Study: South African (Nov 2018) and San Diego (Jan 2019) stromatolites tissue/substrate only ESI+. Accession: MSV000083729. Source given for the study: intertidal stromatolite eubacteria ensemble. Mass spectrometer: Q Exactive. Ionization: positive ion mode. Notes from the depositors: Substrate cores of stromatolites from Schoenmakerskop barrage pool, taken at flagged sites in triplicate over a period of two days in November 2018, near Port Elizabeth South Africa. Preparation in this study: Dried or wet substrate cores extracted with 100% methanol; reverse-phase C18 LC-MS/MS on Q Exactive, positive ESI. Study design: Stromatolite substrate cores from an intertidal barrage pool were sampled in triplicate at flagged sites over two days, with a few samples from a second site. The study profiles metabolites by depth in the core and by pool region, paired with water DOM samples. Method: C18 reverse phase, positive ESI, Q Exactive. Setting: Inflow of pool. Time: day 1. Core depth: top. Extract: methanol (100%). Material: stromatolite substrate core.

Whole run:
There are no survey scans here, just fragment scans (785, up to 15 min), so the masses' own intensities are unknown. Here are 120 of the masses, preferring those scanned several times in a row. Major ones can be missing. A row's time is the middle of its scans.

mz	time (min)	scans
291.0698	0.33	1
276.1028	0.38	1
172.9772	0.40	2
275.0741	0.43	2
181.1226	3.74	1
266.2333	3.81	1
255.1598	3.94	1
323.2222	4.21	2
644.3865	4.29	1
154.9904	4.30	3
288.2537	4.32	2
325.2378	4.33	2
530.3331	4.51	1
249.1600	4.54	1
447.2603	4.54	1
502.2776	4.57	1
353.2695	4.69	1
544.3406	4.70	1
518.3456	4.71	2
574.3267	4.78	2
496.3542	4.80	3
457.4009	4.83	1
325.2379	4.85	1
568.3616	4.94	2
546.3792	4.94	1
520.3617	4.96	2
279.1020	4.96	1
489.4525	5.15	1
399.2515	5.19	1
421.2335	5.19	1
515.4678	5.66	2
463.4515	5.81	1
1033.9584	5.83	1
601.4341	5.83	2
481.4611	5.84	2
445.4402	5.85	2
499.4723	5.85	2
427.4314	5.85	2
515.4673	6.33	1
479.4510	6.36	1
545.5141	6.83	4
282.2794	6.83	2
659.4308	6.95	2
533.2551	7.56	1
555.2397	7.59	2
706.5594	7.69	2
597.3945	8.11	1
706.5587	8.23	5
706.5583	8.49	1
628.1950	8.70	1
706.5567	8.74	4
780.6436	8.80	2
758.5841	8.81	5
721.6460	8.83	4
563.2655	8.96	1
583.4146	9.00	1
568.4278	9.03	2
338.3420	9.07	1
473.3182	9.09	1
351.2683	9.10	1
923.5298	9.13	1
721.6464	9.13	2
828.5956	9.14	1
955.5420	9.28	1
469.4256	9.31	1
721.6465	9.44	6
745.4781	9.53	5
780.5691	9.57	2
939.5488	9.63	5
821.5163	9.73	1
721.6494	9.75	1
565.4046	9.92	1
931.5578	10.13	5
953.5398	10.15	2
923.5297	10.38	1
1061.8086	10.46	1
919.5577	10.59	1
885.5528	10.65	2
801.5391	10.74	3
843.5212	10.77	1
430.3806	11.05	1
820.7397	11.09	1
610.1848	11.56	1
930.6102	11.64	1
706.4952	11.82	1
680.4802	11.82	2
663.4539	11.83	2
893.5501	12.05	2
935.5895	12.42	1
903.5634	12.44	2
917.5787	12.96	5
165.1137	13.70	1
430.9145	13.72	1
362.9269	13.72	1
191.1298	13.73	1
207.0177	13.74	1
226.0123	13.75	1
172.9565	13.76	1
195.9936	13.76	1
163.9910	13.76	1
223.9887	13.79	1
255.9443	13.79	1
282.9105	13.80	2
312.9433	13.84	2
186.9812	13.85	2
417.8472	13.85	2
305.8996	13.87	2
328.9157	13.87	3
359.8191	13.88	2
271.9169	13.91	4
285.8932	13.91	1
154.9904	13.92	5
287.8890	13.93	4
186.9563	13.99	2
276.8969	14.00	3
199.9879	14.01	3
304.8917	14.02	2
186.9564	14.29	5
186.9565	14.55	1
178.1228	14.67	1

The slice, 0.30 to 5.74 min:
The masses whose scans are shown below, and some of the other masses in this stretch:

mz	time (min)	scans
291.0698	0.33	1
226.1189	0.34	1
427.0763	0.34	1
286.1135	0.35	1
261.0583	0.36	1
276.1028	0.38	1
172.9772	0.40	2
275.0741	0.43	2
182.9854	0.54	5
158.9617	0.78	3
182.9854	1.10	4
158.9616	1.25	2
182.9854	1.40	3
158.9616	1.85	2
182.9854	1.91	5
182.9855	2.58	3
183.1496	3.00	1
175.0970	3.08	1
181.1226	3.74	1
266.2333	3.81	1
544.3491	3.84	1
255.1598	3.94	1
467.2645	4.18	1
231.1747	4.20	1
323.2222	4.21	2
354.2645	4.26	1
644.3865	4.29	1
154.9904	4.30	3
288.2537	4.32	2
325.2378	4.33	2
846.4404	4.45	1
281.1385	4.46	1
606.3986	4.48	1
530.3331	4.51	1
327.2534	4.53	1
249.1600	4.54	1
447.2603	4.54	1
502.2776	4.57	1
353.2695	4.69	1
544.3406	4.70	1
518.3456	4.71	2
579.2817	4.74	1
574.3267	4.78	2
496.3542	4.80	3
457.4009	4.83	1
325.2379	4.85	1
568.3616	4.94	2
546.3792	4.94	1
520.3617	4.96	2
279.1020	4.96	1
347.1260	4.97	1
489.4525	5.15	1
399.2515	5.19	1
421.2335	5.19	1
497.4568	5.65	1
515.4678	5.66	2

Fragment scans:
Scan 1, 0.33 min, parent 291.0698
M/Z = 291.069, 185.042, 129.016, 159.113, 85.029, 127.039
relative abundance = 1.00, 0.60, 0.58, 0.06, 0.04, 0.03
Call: C9H16NaO9+; most likely C9H16O9 as [M+Na]+. No structure assigned. (p = 0.99).
Possible structures for C9H16O9 [M+Na]+ (probability): 16% 2-(beta-mannosyl)-glyceric acid, O=C(O)C(CO)OC1OC(CO)C(O)C(O)C1O | 4% beta-mannosylglycerate, O=C(OC1OC(CO)C(O)C(O)C1O)C(O)CO | 80% other
Assigned peaks: 85.029: C4H5O2+ | 127.039: C6H7O3+ | 129.016: C3H6NaO4+ | 185.042: C6H10NaO5+ | 291.069: C9H16NaO9+ (precursor)

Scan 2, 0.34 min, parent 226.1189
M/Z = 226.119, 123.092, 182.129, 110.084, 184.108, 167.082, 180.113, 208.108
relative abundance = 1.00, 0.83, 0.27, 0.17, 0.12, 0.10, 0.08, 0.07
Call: C10H16N3O3+; most likely C10H15N3O3 as [M+H]+. No structure assigned. (p = 0.99). Likely class: Carboxylic acids and derivatives.
Possible structures for C10H15N3O3 [M+H]+ (probability): 14% CC(=O)NC(Cc1cnc(C)n1C)C(=O)O (in silico) | 3% CC(=O)NC(Cc1c(C)ncn1C)C(=O)O (in silico) | 83% other
Assigned peaks: 123.092: C7H11N2+ | 167.082: C8H11N2O2+ | 180.113: C9H14N3O+ | 182.129: C9H16N3O+ | 184.108: C8H14N3O2+ | 208.108: C10H14N3O2+ | 226.119: C10H16N3O3+ (precursor)

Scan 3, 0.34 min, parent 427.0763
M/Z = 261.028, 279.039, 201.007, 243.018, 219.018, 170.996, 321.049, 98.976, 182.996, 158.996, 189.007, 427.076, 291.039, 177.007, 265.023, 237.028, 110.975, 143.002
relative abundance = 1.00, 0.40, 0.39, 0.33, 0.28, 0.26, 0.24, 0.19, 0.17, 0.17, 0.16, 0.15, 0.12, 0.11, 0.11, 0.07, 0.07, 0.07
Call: Likely metal adduct ion. (p = 0.58)

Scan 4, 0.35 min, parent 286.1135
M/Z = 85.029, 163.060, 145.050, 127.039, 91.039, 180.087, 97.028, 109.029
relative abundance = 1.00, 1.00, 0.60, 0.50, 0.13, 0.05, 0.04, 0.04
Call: Elutes with scan 1, and together they fit one molecule, C9H16O9, as [M+Na]+ there and [M+NH4]+ here. That would make the ion C9H20NO9+.
Assigned peaks: 85.029: C4H5O2+ | 91.039: C3H7O3+ | 97.028: C5H5O2+ | 109.029: C6H5O2+ | 127.039: C6H7O3+ | 145.050: C6H9O4+ | 163.060: C6H11O5+ | 180.087: C6H14NO5+

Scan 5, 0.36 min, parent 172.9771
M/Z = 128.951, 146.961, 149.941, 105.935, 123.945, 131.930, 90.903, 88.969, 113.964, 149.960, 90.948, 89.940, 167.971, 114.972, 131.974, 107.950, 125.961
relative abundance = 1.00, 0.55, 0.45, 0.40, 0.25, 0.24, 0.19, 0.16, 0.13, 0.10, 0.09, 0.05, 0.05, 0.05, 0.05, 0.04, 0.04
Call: Likely inorganic or metal-containing ion. (p = 0.80)

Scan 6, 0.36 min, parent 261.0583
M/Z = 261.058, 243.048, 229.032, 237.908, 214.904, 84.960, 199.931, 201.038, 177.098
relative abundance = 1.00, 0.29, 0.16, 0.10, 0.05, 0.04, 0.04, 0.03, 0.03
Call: C8H14NaO8+; most likely C8H14O8 as [M+Na]+. No structure assigned. This scan alone may not settle the call. (p = 0.73).
Possible structures for C8H14O8 [M+Na]+ (probability): 11% COC1(C(=O)O)OC(CO)C(O)C(O)C1O | 3% COC(C(O)C(=O)O)C(OC)C(O)C(=O)O (in silico) | 86% other
Assigned peaks: 201.038: C6H10NaO6+ | 229.032: C7H10NaO7+ | 243.048: C8H12NaO7+ | 261.058: C8H14NaO8+ (precursor)

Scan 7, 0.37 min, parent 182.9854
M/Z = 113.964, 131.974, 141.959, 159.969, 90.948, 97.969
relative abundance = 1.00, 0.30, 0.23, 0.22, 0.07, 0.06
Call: Likely inorganic or metal-containing ion. (p = 0.80)

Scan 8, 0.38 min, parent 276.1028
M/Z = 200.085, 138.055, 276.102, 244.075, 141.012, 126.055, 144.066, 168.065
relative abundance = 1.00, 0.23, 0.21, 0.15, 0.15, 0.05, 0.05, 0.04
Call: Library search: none. No formula scored well. Small ions: 138.055 C7H8NO2+, 126.055 C6H8NO2+.

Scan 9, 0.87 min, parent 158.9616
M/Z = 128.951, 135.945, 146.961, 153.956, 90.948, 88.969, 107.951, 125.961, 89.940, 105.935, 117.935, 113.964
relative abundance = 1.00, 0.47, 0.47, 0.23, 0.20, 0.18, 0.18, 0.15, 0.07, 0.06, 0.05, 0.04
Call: Likely salt cluster ion. (p = 0.80)

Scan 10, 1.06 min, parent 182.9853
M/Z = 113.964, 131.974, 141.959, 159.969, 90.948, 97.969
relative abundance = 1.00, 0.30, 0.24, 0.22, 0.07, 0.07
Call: Likely inorganic or metal-containing ion. (p = 0.80)

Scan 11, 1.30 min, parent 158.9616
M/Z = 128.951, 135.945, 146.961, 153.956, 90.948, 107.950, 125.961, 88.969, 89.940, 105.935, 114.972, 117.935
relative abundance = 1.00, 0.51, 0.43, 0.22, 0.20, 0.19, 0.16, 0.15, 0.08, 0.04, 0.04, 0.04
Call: Likely salt cluster ion. (p = 0.80)

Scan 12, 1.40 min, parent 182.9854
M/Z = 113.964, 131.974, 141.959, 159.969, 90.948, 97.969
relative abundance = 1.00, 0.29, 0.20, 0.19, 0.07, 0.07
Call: Likely inorganic or metal-containing ion. (p = 0.80)

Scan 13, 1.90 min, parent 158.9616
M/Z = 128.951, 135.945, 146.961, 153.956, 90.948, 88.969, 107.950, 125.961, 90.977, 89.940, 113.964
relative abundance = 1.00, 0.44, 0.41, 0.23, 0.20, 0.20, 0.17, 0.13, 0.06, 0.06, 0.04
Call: Likely salt cluster ion. (p = 0.80)

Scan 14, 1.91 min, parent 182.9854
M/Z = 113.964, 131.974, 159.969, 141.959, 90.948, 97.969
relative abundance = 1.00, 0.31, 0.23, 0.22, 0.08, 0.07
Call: Likely inorganic or metal-containing ion. (p = 0.80)

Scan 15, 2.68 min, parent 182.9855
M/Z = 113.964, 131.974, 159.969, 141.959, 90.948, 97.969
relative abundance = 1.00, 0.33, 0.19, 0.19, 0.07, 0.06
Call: Likely inorganic or metal-containing ion. (p = 0.80)

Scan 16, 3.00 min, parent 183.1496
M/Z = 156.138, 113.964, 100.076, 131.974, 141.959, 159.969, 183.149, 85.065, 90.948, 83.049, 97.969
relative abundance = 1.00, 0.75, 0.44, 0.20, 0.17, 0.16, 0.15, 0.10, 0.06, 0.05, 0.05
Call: C10H19N2O+; most likely C10H18N2O as [M+H]+. No structure assigned. (p = 0.93).
Assigned peaks: 83.049: C5H7O+ | 85.065: C5H9O+ | 100.076: C5H10NO+ | 156.138: C9H18NO+ | 183.149: C10H19N2O+ (precursor)

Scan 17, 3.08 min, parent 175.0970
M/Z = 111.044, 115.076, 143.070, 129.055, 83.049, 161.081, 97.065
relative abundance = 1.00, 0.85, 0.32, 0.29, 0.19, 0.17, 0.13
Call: Likely Dimethyl adipate, COC(=O)CCCCC(=O)OC (C8H14O4, [M+H]+). (p = 0.75). Likely class: Fatty Acyls.
Possible structures for C8H14O4 [M+H]+ (probability): 75% Dimethyl adipate, COC(=O)CCCCC(=O)OC | 25% other
Assigned peaks: 83.049: C5H7O+ | 97.065: C6H9O+ | 111.044: C6H7O2+ | 115.076: C6H11O2+ (*CCCCC(=O)OC) | 129.055: C6H9O3+ | 143.070: C7H11O3+ | 161.081: C7H13O4+

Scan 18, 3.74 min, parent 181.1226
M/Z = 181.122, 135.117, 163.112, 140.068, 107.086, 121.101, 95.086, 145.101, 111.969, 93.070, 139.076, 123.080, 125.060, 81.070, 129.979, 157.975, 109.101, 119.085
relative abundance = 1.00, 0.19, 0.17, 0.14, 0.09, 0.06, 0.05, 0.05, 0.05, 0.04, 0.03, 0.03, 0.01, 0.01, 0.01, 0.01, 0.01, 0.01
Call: Likely Dihydroactinidiolide, CC1(C)CCCC2(C)OC(=O)C=C12 (C11H16O2, [M+H]+). (p = 0.81). Likely class: Benzofurans.
Possible structures for C11H16O2 [M+H]+ (probability): 81% Dihydroactinidiolide, CC1(C)CCCC2(C)OC(=O)C=C12 | 19% other
Assigned peaks: 81.070: C6H9+ | 93.070: C7H9+ | 95.086: C7H11+ | 107.086: C8H11+ | 109.101: C8H13+ | 119.085: C9H11+ | 121.101: C9H13+ | 123.080: C8H11O+ | 125.060: C7H9O2+ | 135.117: C10H15+ | 139.076: C8H11O2+ | 145.101: C11H13+ | 163.112: C11H15O+ | 181.122: C11H17O2+ (precursor)

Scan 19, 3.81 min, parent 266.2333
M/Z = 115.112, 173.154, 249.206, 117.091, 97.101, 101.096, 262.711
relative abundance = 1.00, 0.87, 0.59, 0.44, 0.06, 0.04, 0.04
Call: Likely Tri(propylene glycol) butyl ether, CCCCOCC(C)OCC(C)OCC(C)O (C13H28O4, [M+NH4]+). (p = 0.71). Likely class: Organooxygen compounds.
Possible structures for C13H28O4 [M+NH4]+ (probability): 71% Tri(propylene glycol) butyl ether, CCCCOCC(C)OCC(C)OCC(C)O | 8% 3-[3-(3-butoxypropoxy)propoxy]propan-1-ol, CCCCOCCCOCCCOCCCO | 21% other
Assigned peaks: 97.101: C7H13+ | 101.096: C6H13O+ | 115.112: C7H15O+ (*C(C)COCCCC) | 117.091: C6H13O2+ (*CC(C)OCC(C)O) | 173.154: C10H21O2+ (*C(C)COC(C)COCCCC) | 249.206: C13H29O4+

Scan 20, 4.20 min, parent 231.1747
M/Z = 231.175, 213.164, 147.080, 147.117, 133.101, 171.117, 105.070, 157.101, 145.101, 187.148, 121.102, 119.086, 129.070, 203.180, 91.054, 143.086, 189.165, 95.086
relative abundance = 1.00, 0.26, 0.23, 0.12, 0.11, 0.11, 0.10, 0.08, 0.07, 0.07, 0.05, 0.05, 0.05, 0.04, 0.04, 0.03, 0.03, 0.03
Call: Composition C16H23O+; not identified further. (p = 1.00).
Assigned peaks: 91.054: C7H7+ | 95.086: C7H11+ | 105.070: C8H9+ | 119.086: C9H11+ | 121.102: C9H13+ | 129.070: C10H9+ | 133.101: C10H13+ | 143.086: C11H11+ | 145.101: C11H13+ | 147.080: C10H11O+ | 147.117: C11H15+ | 157.101: C12H13+ | 171.117: C13H15+ | 187.148: C14H19+ | 203.180: C15H23+ | 213.164: C16H21+ | 231.175: C16H23O+ (precursor)

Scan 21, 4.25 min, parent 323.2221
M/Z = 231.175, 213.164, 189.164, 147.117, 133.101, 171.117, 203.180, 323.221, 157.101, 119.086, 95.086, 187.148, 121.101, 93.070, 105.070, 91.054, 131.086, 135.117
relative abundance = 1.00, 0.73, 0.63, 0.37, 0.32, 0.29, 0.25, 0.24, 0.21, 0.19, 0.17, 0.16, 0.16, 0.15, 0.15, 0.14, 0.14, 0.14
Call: Composition C19H31O4+; not identified further. (p = 1.00).
Assigned peaks: 91.054: C7H7+ | 93.070: C7H9+ | 95.086: C7H11+ | 105.070: C8H9+ | 119.086: C9H11+ | 121.101: C9H13+ | 131.086: C10H11+ | 133.101: C10H13+ | 135.117: C10H15+ | 147.117: C11H15+ | 157.101: C12H13+ | 171.117: C13H15+ | 187.148: C14H19+ | 189.164: C14H21+ | 203.180: C15H23+ | 213.164: C16H21+ | 231.175: C16H23O+ | 323.221: C19H31O4+ (precursor)

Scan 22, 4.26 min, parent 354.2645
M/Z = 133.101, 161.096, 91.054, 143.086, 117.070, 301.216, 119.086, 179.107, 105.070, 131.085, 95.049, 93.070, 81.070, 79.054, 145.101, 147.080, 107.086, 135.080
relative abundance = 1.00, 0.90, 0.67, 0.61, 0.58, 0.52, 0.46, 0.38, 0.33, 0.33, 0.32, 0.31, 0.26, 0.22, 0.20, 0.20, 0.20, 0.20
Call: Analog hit: a known compound | CC1CCC2(C)C(CC(O)C(O)C23CO3)C1(C)CCc1ccoc1 | [M+NH4]+ | delta +2.0157 | +H2. (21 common, 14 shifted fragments) That gives C20H32O4 ([M+NH4]+). The link is tentative.
Assigned peaks: 79.054: C6H7+ | 81.070: C6H9+ | 91.054: C7H7+ | 93.070: C7H9+ | 95.049: C6H7O+ | 105.070: C8H9+ | 107.086: C8H11+ | 117.070: C9H9+ | 119.086: C9H11+ | 131.085: C10H11+ | 133.101: C10H13+ | 135.080: C9H11O+ | 143.086: C11H11+ | 145.101: C11H13+ | 147.080: C10H11O+ | 161.096: C11H13O+ | 301.216: C20H29O2+

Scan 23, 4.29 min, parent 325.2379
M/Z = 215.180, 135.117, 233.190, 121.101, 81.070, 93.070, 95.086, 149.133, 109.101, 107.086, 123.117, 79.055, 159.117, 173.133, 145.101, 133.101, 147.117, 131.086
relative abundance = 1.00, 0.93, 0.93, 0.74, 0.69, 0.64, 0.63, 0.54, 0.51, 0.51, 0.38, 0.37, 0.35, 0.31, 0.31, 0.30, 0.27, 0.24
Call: Composition C19H33O4+; not identified further. (p = 1.00).
Assigned peaks: 79.055: C6H7+ | 81.070: C6H9+ | 93.070: C7H9+ | 95.086: C7H11+ | 107.086: C8H11+ | 109.101: C8H13+ | 121.101: C9H13+ | 123.117: C9H15+ | 131.086: C10H11+ | 133.101: C10H13+ | 135.117: C10H15+ | 145.101: C11H13+ | 147.117: C11H15+ | 149.133: C11H17+ | 159.117: C12H15+ | 173.133: C13H17+ | 215.180: C16H23+ | 233.190: C16H25O+

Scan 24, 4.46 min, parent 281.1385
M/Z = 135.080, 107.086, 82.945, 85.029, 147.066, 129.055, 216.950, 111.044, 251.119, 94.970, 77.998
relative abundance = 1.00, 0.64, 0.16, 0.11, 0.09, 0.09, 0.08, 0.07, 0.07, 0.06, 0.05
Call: Composition C15H21O5+; not identified further. (p = 0.99).
Possible structures for C15H22O6 [M+H-H2O]+ (probability): 10% Cc1ccc(C2OC(CO)C(O)C(C(O)CO)O2)cc1C | 5% Cc1ccc(C2OCC(O)C(C(O)C(O)CO)O2)cc1C | 85% other
Assigned peaks: 85.029: C4H5O2+ | 107.086: C8H11+ | 111.044: C6H7O2+ | 129.055: C6H9O3+ | 135.080: C9H11O+ | 147.066: C6H11O4+

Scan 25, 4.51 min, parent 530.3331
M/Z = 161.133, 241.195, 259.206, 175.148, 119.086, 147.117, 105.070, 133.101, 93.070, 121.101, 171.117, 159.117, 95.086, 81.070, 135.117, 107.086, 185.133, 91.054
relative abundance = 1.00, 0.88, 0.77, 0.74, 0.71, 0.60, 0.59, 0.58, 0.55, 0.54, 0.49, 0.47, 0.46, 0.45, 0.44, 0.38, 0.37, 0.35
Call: C27H48NO9+; most likely C27H44O9 as [M+NH4]+. No structure assigned. (p = 0.97).
Assigned peaks: 81.070: C6H9+ | 91.054: C7H7+ | 93.070: C7H9+ | 95.086: C7H11+ | 105.070: C8H9+ | 107.086: C8H11+ | 119.086: C9H11+ | 121.101: C9H13+ | 133.101: C10H13+ | 135.117: C10H15+ | 147.117: C11H15+ | 159.117: C12H15+ | 161.133: C12H17+ | 171.117: C13H15+ | 175.148: C13H19+ | 185.133: C14H17+ | 241.195: C18H25+ | 259.206: C18H27O+

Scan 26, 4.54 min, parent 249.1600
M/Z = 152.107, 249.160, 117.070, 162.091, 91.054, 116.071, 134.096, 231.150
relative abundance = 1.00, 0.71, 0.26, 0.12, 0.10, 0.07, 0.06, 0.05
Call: Composition C14H21N2O2+; not identified further. (p = 1.00). Likely class: Carboxylic acids and derivatives.
Assigned peaks: 91.054: C7H7+ | 116.071: C5H10NO2+ | 117.070: C9H9+ | 134.096: C9H12N+ | 152.107: C9H14NO+ | 162.091: C10H12NO+ | 231.150: C14H19N2O+ | 249.160: C14H21N2O2+ (precursor)

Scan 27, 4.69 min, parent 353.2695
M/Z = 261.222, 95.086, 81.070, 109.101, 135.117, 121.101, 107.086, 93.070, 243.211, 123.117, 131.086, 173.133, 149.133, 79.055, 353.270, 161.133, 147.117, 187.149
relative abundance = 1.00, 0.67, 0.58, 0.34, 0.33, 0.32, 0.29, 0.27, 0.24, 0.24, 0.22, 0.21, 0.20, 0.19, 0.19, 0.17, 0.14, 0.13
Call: Composition C21H37O4+; not identified further. (p = 1.00). Likely class: Fatty Acyls.
Assigned peaks: 79.055: C6H7+ | 81.070: C6H9+ | 93.070: C7H9+ | 95.086: C7H11+ | 107.086: C8H11+ | 109.101: C8H13+ | 121.101: C9H13+ | 123.117: C9H15+ | 131.086: C10H11+ | 135.117: C10H15+ | 147.117: C11H15+ | 149.133: C11H17+ | 161.133: C12H17+ | 173.133: C13H17+ | 187.149: C14H19+ | 243.211: C18H27+ | 261.222: C18H29O+ | 353.270: C21H37O4+ (precursor)

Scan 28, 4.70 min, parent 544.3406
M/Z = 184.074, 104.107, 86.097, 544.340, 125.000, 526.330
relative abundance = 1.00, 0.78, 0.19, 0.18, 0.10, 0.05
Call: LPC 20:4, C28H50NO7P, [M+H]+; lysophosphatidylcholine by its class-specific fragments.
Assigned peaks: 86.097: C5H12N+ | 104.107: C5H14NO+ | 125.000: C2H6O4P+ | 184.074: C5H15NO4P+ | 526.330: C28H49NO6P+ | 544.340: C28H51NO7P+ (precursor)

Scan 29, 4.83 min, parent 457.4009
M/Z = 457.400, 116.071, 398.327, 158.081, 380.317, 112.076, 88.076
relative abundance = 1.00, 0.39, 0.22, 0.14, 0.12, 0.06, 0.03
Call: Composition C26H53N2O4+; not identified further. (p = 0.99).
Assigned peaks: 88.076: C4H10NO+ | 112.076: C6H10NO+ | 116.071: C5H10NO2+ | 158.081: C7H12NO3+ | 380.317: C23H42NO3+ | 398.327: C23H44NO4+ | 457.400: C26H53N2O4+ (precursor)

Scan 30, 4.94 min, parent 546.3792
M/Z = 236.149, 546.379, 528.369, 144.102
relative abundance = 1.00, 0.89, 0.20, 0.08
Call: LDGTS 22:6, C32H51NO6, [M+H]+; lyso-DGTS or lyso-DGTA betaine lipid by its class-specific fragments. Double-bond position and branching are not determined.
Assigned peaks: 144.102: C7H14NO2+ | 236.149: C10H22NO5+ | 528.369: C32H50NO5+ | 546.379: C32H52NO6+ (precursor)

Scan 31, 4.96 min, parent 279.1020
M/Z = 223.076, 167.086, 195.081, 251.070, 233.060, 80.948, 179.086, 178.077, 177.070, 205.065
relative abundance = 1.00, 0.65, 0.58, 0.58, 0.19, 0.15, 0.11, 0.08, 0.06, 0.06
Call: Composition C18H15O3+; not identified further. (p = 1.00).
Assigned peaks: 167.086: C13H11+ | 177.070: C14H9+ | 179.086: C14H11+ | 195.081: C14H11O+ | 205.065: C15H9O+ | 223.076: C15H11O2+ | 233.060: C16H9O2+ | 251.070: C16H11O3+

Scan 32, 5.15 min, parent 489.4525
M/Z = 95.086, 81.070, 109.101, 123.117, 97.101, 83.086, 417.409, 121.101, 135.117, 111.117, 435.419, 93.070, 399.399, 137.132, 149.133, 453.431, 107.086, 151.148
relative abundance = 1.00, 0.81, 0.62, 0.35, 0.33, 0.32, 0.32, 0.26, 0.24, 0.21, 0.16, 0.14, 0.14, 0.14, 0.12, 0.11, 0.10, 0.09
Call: C29H61O5+; most likely C29H60O5 as [M+H]+. No structure assigned. (p = 0.98). Likely class: Fatty Acyls.
Assigned peaks: 81.070: C6H9+ | 83.086: C6H11+ | 93.070: C7H9+ | 95.086: C7H11+ | 97.101: C7H13+ | 107.086: C8H11+ | 109.101: C8H13+ | 111.117: C8H15+ | 121.101: C9H13+ | 123.117: C9H15+ | 135.117: C10H15+ | 137.132: C10H17+ | 149.133: C11H17+ | 151.148: C11H19+ | 399.399: C29H51+ | 417.409: C29H53O+ | 435.419: C29H55O2+ | 453.431: C29H57O3+

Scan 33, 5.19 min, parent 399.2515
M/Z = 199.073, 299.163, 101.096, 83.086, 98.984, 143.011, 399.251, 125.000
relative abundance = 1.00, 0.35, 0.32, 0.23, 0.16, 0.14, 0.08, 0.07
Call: Putatively Tri(butoxyethyl)phosphate (C18H39O7P, [M+H]+): CCCCOCCOP(=O)(OCCOCCCC)OCCOCCCC.
Assigned peaks: 83.086: C6H11+ | 98.984: H4O4P+ | 101.096: C6H13O+ | 125.000: C2H6O4P+ | 143.011: C2H8O5P+ | 199.073: C6H16O5P+ | 299.163: C12H28O6P+ | 399.251: C18H40O7P+ (precursor)

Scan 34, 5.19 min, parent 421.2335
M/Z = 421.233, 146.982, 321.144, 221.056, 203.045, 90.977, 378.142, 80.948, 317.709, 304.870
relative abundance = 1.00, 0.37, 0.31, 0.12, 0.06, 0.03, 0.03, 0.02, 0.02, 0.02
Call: Elutes with scan 33, and together they fit one molecule, C18H39O7P, as [M+H]+ there and [M+Na]+ here. The ion is then C18H39NaO7P+.
Possible structures for C18H39O7P [M+Na]+ (probability): 17% Tri(butoxyethyl)phosphate, CCCCOCCOP(=O)(OCCOCCCC)OCCOCCCC | 83% other
Assigned peaks: 146.982: C2H5NaO4P+ | 203.045: C6H13NaO4P+ | 221.056: C6H15NaO5P+ | 321.144: C12H27NaO6P+ | 421.233: C18H39NaO7P+ (precursor)

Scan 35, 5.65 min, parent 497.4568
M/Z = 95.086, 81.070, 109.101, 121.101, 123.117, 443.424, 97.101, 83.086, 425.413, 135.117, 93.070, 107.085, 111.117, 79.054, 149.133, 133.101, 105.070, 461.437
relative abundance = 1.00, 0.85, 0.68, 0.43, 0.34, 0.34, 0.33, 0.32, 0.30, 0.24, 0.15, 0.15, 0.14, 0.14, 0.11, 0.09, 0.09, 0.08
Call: Composition C31H61O4+; not identified further. (p = 0.99).
Assigned peaks: 79.054: C6H7+ | 81.070: C6H9+ | 83.086: C6H11+ | 93.070: C7H9+ | 95.086: C7H11+ | 97.101: C7H13+ | 105.070: C8H9+ | 107.085: C8H11+ | 109.101: C8H13+ | 111.117: C8H15+ | 121.101: C9H13+ | 123.117: C9H15+ | 133.101: C10H13+ | 135.117: C10H15+ | 149.133: C11H17+ | 425.413: C31H53+ | 443.424: C31H55O+ | 461.437: C31H57O2+

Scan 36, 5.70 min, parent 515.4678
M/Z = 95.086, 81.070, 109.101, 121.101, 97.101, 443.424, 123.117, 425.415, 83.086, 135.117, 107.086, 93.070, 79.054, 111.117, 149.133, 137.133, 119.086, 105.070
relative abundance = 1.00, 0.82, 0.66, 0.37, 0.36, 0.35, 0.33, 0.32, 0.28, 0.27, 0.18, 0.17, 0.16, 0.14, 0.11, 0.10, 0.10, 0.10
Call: C31H63O5+; most likely C31H62O5 as [M+H]+. No structure assigned. (p = 0.98).
Possible structures for C31H62O5 [M+H]+ (probability): 13% 2-[2,2,3,3-tetrakis(2-hydroxyethyl)cyclohenicosyl]ethanol, OCCC1CCCCCCCCCCCCCCCCCCC(CCO)(CCO)C1(CCO)CCO | 6% [2,2,3,3-tetrakis(hydroxymethyl)cyclohexacosyl]methanol, OCC1CCCCCCCCCCCCCCCCCCCCCCCC(CO)(CO)C1(CO)CO | 81% other
Assigned peaks: 79.054: C6H7+ | 81.070: C6H9+ | 83.086: C6H11+ | 93.070: C7H9+ | 95.086: C7H11+ | 97.101: C7H13+ | 105.070: C8H9+ | 107.086: C8H11+ | 109.101: C8H13+ | 111.117: C8H15+ | 119.086: C9H11+ | 121.101: C9H13+ | 123.117: C9H15+ | 135.117: C10H15+ | 137.133: C10H17+ | 149.133: C11H17+ | 425.415: C31H53+ | 443.424: C31H55O+

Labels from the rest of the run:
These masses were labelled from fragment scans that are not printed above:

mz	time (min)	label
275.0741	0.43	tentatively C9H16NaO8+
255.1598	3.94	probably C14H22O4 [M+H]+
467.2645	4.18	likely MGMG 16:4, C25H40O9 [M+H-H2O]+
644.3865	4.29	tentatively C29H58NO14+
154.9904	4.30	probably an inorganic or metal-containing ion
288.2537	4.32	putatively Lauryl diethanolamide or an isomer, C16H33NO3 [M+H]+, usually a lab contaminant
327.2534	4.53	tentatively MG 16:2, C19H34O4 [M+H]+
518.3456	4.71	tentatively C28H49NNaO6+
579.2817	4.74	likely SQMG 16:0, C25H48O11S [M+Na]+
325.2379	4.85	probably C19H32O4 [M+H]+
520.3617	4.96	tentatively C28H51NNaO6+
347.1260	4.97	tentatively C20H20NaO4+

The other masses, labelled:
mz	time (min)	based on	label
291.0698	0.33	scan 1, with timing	probably [M+Na]+ of the molecule that gives 286.1135 (C9H16O9)
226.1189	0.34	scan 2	probably C10H15N3O3 [M+H]+
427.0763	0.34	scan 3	probably a metal adduct ion
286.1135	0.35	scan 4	probably C9H16O9 [M+NH4]+
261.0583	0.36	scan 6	probably C8H14O8 [M+Na]+
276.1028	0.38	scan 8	unassigned
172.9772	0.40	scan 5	probably an inorganic or metal-containing ion
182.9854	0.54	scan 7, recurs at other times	probably an inorganic or metal-containing ion (perhaps background, or a peak's tail)
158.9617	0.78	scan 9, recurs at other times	probably a salt cluster ion (perhaps background, or a peak's tail)
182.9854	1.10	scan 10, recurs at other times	probably an inorganic or metal-containing ion (perhaps background, or a peak's tail)
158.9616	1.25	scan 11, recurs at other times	probably a salt cluster ion (perhaps background, or a peak's tail)
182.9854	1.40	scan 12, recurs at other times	probably an inorganic or metal-containing ion (perhaps background, or a peak's tail)
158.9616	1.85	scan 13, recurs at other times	probably a salt cluster ion (perhaps background, or a peak's tail)
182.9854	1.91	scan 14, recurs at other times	probably an inorganic or metal-containing ion (perhaps background, or a peak's tail)
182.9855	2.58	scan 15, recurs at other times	probably an inorganic or metal-containing ion (perhaps background, or a peak's tail)
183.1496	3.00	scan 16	probably C10H18N2O [M+H]+
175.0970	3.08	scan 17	likely Dimethyl adipate, C8H14O4 [M+H]+, usually a lab contaminant
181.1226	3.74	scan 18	likely Dihydroactinidiolide, C11H16O2 [M+H]+
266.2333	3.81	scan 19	likely Tri(propylene glycol) butyl ether, C13H28O4 [M+NH4]+, usually a lab contaminant
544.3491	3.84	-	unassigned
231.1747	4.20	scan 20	C16H23O+
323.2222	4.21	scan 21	C19H31O4+
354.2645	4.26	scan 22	probably C20H32O4 [M+NH4]+
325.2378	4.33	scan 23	C19H33O4+
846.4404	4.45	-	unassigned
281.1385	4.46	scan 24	C15H21O5+
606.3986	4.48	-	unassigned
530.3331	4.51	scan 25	probably C27H44O9 [M+NH4]+
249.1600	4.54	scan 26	C14H21N2O2+
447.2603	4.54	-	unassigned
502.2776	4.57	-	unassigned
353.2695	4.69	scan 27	C21H37O4+
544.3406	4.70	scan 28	LPC 20:4, C28H50NO7P [M+H]+
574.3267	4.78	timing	probably [M+NH4]+ of the molecule that gives 579.2817 (likely SQMG 16:0)
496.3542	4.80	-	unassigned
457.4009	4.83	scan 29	C26H53N2O4+
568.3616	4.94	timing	probably [M+Na]+ of the molecule that gives 546.3792 (LDGTS 22:6)
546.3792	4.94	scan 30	LDGTS 22:6, C32H51NO6 [M+H]+
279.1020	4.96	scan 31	C18H15O3+
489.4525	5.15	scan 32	probably C29H60O5 [M+H]+
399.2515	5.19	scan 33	putatively Tri(butoxyethyl)phosphate, C18H39O7P [M+H]+, usually a lab contaminant
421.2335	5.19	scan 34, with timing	probably [M+Na]+ of the molecule that gives 399.2515 (putatively Tri(butoxyethyl)phosphate), usually a lab contaminant
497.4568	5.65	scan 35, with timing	probably [M+H-H2O]+ of the molecule that gives 515.4678 (C31H62O5)
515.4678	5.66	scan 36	probably C31H62O5 [M+H]+

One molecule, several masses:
- At 0.35 min, 2 masses probably come from one molecule, C9H16O9: 286.1135 [M+NH4]+ and 291.0698 [M+Na]+.
- At 4.74 min, 2 masses probably come from one molecule, likely SQMG 16:0 (C25H48O11S): 579.2817 [M+Na]+ and 574.3267 [M+NH4]+.
- At 4.94 min, 2 masses probably come from one molecule, LDGTS 22:6 (C32H51NO6): 546.3792 [M+H]+ and 568.3616 [M+Na]+.
- At 5.19 min, 2 masses probably come from one molecule, putatively Tri(butoxyethyl)phosphate (C18H39O7P), usually a lab contaminant: 399.2515 [M+H]+ and 421.2335 [M+Na]+.
- At 5.66 min, 2 masses probably come from one molecule, C31H62O5: 515.4678 [M+H]+ and 497.4568 [M+H-H2O]+.